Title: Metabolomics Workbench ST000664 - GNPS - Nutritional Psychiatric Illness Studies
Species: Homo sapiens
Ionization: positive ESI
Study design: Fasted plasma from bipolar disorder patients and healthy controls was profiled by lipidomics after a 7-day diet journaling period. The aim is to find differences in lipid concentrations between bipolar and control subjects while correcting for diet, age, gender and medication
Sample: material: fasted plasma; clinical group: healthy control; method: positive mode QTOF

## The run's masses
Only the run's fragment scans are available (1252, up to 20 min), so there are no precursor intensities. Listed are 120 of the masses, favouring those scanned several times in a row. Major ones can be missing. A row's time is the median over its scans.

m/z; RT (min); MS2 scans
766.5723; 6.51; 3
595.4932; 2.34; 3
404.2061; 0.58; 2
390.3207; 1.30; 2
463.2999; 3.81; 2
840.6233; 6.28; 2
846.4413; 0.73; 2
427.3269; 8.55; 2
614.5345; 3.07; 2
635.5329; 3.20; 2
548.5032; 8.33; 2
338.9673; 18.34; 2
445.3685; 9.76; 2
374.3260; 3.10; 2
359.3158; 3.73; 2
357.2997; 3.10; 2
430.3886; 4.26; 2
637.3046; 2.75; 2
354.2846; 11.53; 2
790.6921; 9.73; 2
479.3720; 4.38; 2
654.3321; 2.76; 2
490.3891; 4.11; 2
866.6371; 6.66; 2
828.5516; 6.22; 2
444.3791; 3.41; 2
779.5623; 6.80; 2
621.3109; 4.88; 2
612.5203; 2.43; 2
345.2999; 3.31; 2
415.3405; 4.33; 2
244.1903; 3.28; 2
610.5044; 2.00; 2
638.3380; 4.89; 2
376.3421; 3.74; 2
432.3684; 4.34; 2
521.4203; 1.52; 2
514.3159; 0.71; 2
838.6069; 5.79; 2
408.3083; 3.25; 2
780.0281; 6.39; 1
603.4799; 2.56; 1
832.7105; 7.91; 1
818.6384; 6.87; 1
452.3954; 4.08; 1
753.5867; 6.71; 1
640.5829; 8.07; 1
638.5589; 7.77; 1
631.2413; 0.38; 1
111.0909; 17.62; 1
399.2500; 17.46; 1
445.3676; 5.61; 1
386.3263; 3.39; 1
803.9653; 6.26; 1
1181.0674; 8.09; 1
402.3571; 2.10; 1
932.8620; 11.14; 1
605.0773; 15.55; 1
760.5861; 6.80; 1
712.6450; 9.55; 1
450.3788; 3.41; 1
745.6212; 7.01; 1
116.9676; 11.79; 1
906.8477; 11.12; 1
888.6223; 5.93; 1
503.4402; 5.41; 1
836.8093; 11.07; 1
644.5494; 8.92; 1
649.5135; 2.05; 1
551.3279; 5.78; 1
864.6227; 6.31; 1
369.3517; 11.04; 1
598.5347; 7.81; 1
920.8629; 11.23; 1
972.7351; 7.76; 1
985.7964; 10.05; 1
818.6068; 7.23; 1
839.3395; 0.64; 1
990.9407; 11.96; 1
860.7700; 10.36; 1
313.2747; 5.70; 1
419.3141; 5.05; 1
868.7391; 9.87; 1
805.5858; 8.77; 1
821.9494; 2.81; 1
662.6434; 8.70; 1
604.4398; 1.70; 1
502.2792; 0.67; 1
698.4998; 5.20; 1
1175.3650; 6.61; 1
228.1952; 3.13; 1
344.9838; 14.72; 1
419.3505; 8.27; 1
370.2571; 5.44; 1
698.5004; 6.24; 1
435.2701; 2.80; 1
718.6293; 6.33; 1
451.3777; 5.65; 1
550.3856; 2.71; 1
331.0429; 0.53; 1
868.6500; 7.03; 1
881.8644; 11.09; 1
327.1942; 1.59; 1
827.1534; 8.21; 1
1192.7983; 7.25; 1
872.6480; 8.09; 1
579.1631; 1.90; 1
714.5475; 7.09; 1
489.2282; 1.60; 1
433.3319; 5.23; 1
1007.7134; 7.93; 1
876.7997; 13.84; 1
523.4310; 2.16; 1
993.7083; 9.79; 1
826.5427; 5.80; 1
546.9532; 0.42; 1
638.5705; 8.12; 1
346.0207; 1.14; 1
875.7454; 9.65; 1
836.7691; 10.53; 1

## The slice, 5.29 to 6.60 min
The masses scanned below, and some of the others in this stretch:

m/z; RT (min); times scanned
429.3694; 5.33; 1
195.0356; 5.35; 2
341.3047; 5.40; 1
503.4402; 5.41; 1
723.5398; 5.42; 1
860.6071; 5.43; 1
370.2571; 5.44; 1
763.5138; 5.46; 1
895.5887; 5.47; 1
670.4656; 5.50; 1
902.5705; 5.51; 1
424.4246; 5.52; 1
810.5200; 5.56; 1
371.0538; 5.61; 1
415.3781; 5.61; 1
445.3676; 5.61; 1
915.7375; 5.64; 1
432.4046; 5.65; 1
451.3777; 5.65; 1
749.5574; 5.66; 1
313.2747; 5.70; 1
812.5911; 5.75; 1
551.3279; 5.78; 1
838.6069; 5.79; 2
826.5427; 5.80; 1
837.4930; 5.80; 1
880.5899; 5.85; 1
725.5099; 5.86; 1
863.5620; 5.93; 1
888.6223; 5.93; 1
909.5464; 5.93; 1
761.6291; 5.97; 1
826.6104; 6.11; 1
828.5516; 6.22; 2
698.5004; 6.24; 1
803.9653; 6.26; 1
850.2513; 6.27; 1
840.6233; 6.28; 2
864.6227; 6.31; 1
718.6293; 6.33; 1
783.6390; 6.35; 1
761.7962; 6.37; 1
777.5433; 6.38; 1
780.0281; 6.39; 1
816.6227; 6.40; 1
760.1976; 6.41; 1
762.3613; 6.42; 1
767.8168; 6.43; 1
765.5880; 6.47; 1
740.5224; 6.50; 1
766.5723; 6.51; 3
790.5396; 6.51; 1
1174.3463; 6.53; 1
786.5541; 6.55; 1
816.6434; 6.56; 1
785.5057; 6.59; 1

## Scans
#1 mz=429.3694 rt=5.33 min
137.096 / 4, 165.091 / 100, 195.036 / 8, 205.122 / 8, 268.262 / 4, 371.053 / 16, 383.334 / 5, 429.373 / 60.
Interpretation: Composition C29H49O2+; not identified further. A better scan would help confirm this.
Fragment ions: 137.096 = C9H13O+; 165.091 = C10H13O2+; 205.122 = C13H17O2+; 383.334 = C27H43O+; 429.373 = C29H49O2+ (precursor)

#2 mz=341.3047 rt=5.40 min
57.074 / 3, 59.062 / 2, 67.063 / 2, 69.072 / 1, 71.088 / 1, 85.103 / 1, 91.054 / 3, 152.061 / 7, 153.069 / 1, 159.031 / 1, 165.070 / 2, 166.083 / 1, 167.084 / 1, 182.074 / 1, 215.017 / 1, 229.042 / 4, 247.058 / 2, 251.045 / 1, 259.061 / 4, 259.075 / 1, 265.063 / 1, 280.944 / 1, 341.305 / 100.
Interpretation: Composition C21H41O3+; not identified further. A better scan would help confirm this.

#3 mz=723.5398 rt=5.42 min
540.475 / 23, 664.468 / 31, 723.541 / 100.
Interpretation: Tentatively the lipid SM 34:2;O2 (C39H77N2O6P, [M+Na]+).
Fragment ions: 540.475 = C34H63NNaO2+; 664.468 = C36H68NNaO6P+; 723.541 = C39H77N2NaO6P+ (precursor)

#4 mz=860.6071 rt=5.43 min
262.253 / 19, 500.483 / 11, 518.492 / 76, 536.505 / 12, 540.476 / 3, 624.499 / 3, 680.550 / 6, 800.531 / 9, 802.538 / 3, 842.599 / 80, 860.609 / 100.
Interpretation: Tentatively the lipid Hex2Cer 34:2;O2 (C46H85NO13, [M+H]+).
Fragment ions: 262.253 = C18H32N+; 500.483 = C34H62NO+; 518.492 = C34H64NO2+; 536.505 = C34H66NO3+; 680.550 = C40H74NO7+; 800.531 = C43H76O13+•; 842.599 = C46H84NO12+; 860.609 = C46H86NO13+ (precursor)

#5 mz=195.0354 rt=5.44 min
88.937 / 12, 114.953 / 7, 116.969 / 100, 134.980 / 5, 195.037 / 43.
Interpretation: Reads as inorganic or metal-containing ion.

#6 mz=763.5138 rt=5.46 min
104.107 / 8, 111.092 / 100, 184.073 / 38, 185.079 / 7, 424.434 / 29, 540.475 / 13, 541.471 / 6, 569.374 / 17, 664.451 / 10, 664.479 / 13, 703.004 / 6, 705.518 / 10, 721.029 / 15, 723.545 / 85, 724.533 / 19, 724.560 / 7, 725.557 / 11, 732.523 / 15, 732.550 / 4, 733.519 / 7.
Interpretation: Small ions: 111.092 C6H11N2+, 104.107 C5H14NO+. No formula scored well. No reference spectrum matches.

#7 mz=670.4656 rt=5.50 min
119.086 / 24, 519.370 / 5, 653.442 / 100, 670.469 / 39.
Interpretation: C40H64NO7+; most likely C40H60O7 as [M+NH4]+. No structure assigned.
Fragment ions: 119.086 = C9H11+; 519.370 = C31H51O6+; 653.442 = C40H61O7+; 670.469 = C40H64NO7+ (precursor)

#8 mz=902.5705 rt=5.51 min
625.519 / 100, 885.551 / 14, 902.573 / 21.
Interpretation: C47H85NO13P+; most likely C47H81O13P as [M+NH4]+. No structure assigned. Likely class: Glycerophospholipids.
Fragment ions: 885.551 = C47H82O13P+; 902.573 = C47H85NO13P+ (precursor)

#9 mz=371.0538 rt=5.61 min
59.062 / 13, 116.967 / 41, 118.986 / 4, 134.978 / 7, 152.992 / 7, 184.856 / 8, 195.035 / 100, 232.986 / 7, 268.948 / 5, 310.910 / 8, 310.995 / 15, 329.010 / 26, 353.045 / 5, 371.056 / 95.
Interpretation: Reads as metal adduct ion.

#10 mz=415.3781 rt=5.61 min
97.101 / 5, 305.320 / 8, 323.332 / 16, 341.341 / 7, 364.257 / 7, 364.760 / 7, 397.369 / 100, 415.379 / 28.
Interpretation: Tentatively the lipid MG 22:0 (C25H50O4, [M+H]+).
Fragment ions: 97.101 = C7H13+; 305.320 = C22H41+; 323.332 = C22H43O+; 341.341 = C22H45O2+; 397.369 = C25H49O3+; 415.379 = C25H51O4+ (precursor)

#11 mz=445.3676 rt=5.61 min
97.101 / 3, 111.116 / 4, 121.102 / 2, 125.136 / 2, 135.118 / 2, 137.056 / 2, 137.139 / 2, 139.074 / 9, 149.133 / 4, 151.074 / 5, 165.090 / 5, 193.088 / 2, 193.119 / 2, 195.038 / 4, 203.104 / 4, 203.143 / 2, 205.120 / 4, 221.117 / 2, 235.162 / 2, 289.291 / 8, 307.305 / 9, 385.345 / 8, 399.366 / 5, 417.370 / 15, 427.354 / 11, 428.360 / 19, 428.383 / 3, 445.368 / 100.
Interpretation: Composition C29H49O3+; not identified further. A better scan would help confirm this.

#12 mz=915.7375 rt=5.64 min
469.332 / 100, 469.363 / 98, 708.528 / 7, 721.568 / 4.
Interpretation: Ion formula probably C58H100NaO6+. Another ion of the same compound would help confirm this.
Fragment ions: 469.363 = C29H50NaO3+

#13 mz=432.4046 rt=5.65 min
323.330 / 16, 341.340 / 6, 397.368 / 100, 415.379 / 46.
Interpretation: Appears at about the same time as scan 10, and together they fit one molecule, C25H50O4, as [M+H]+ there and [M+NH4]+ here. Tentatively the lipid MG 22:0 (C25H50O4, [M+NH4]+).
Fragment ions: 323.330 = C22H43O+; 341.340 = C22H45O2+; 397.368 = C25H49O3+; 415.379 = C25H51O4+

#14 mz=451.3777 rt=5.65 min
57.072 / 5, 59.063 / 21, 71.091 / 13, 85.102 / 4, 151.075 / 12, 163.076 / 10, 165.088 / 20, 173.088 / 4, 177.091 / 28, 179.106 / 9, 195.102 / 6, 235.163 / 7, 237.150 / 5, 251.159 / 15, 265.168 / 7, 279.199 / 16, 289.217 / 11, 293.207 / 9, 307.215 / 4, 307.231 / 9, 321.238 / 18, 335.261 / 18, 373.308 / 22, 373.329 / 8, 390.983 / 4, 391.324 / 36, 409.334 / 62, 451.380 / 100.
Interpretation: Ion formula probably C28H51O4+. A better scan would help confirm this.

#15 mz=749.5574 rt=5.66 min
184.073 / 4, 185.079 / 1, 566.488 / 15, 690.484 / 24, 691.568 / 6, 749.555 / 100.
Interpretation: C41H79N2NaO6P+; most likely C41H79N2O6P as [M+Na]+. No structure assigned. Likely class: Sphingolipids.
Fragment ions: 690.484 = C38H70NNaO6P+; 749.555 = C41H79N2NaO6P+ (precursor)

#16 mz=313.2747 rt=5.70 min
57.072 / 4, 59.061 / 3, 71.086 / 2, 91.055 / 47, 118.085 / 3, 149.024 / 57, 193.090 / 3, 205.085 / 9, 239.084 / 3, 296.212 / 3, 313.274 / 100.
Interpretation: Small ions: 91.055 C7H7+, 59.061 C2H7N2+. No formula scored well. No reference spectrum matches.

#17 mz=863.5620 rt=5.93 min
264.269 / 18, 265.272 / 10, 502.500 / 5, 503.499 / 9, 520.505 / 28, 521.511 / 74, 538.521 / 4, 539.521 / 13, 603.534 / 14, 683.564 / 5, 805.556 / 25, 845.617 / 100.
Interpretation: Ion formula probably C45H84O13P+.

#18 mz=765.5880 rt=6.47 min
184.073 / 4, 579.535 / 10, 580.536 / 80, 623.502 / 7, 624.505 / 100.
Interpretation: Composition C42H83N2NaO6P+; not identified further. Another ion of the same compound would help confirm this.

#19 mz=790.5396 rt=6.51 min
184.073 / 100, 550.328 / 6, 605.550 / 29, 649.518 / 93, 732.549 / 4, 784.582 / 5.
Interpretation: Ion formula probably C45H77NO8P+. Likely class: Glycerophospholipids.
Fragment ions: 184.073 = C5H15NO4P+; 550.328 = C30H49NO6P+; 605.550 = C39H73O4+

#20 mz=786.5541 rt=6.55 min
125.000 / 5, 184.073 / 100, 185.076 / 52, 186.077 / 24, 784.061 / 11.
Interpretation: Ion formula probably C43H79NO9P+.

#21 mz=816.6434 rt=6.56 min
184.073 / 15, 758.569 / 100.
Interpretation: C46H91NO8P+; most likely C46H90NO8P as [M+H]+. No structure assigned. Likely class: Glycerophospholipids.
Fragment ions: 184.073 = C5H15NO4P+; 758.569 = C42H81NO8P+

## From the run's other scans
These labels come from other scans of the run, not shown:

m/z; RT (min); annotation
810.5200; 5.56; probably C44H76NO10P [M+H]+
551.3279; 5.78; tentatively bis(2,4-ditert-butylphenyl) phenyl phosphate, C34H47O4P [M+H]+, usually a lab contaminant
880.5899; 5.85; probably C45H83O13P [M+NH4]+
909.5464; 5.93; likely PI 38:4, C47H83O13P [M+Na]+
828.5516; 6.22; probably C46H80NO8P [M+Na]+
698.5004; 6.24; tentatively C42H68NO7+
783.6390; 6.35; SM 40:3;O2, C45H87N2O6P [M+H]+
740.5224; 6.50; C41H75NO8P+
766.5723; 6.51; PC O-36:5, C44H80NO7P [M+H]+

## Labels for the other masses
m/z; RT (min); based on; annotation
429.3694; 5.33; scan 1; probably C29H49O2+
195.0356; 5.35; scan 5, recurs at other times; probably an inorganic or metal-containing ion (perhaps background, or a peak's tail)
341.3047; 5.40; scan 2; probably C21H41O3+
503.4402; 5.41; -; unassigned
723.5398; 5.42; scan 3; tentatively SM 34:2;O2, C39H77N2O6P [M+Na]+
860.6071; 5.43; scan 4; tentatively Hex2Cer 34:2;O2, C46H85NO13 [M+H]+
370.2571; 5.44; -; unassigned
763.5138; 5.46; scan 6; unassigned
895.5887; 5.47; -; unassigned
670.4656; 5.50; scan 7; probably C40H60O7 [M+NH4]+
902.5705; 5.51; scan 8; probably C47H81O13P [M+NH4]+
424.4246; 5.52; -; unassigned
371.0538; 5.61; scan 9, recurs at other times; probably a metal adduct ion (perhaps background, or a peak's tail)
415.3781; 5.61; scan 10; tentatively MG 22:0, C25H50O4 [M+H]+
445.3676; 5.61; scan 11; probably C29H49O3+
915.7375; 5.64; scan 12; tentatively C58H100NaO6+
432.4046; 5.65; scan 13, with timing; probably [M+NH4]+ of the molecule that gives 415.3781 (tentatively MG 22:0)
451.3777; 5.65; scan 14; tentatively C28H51O4+
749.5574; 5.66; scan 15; probably C41H79N2O6P [M+Na]+
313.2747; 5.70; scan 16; unassigned
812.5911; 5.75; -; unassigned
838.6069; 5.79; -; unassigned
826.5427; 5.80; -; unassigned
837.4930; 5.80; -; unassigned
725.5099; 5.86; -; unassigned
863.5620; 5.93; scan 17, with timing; probably [M+H]+ of the molecule that gives 880.5899 (C45H83O13P)
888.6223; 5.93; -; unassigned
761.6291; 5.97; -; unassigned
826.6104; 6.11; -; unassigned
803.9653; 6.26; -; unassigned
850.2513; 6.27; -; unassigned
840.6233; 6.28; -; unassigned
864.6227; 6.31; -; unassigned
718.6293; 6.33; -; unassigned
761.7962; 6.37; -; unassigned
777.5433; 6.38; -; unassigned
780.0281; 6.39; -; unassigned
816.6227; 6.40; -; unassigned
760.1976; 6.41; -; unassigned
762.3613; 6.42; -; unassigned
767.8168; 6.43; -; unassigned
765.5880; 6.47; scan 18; probably C42H83N2NaO6P+
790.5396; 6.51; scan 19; tentatively C45H77NO8P+
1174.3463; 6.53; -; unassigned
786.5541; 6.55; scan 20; perhaps an isotope peak of C43H79NO9P+
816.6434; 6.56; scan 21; probably C46H90NO8P [M+H]+
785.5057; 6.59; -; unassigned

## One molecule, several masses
- At 5.61 min, 2 masses probably come from one molecule, tentatively MG 22:0 (C25H50O4): 415.3781 [M+H]+ and 432.4046 [M+NH4]+.
- At 5.85 min, 2 masses probably come from one molecule, C45H83O13P: 880.5899 [M+NH4]+ and 863.5620 [M+H]+.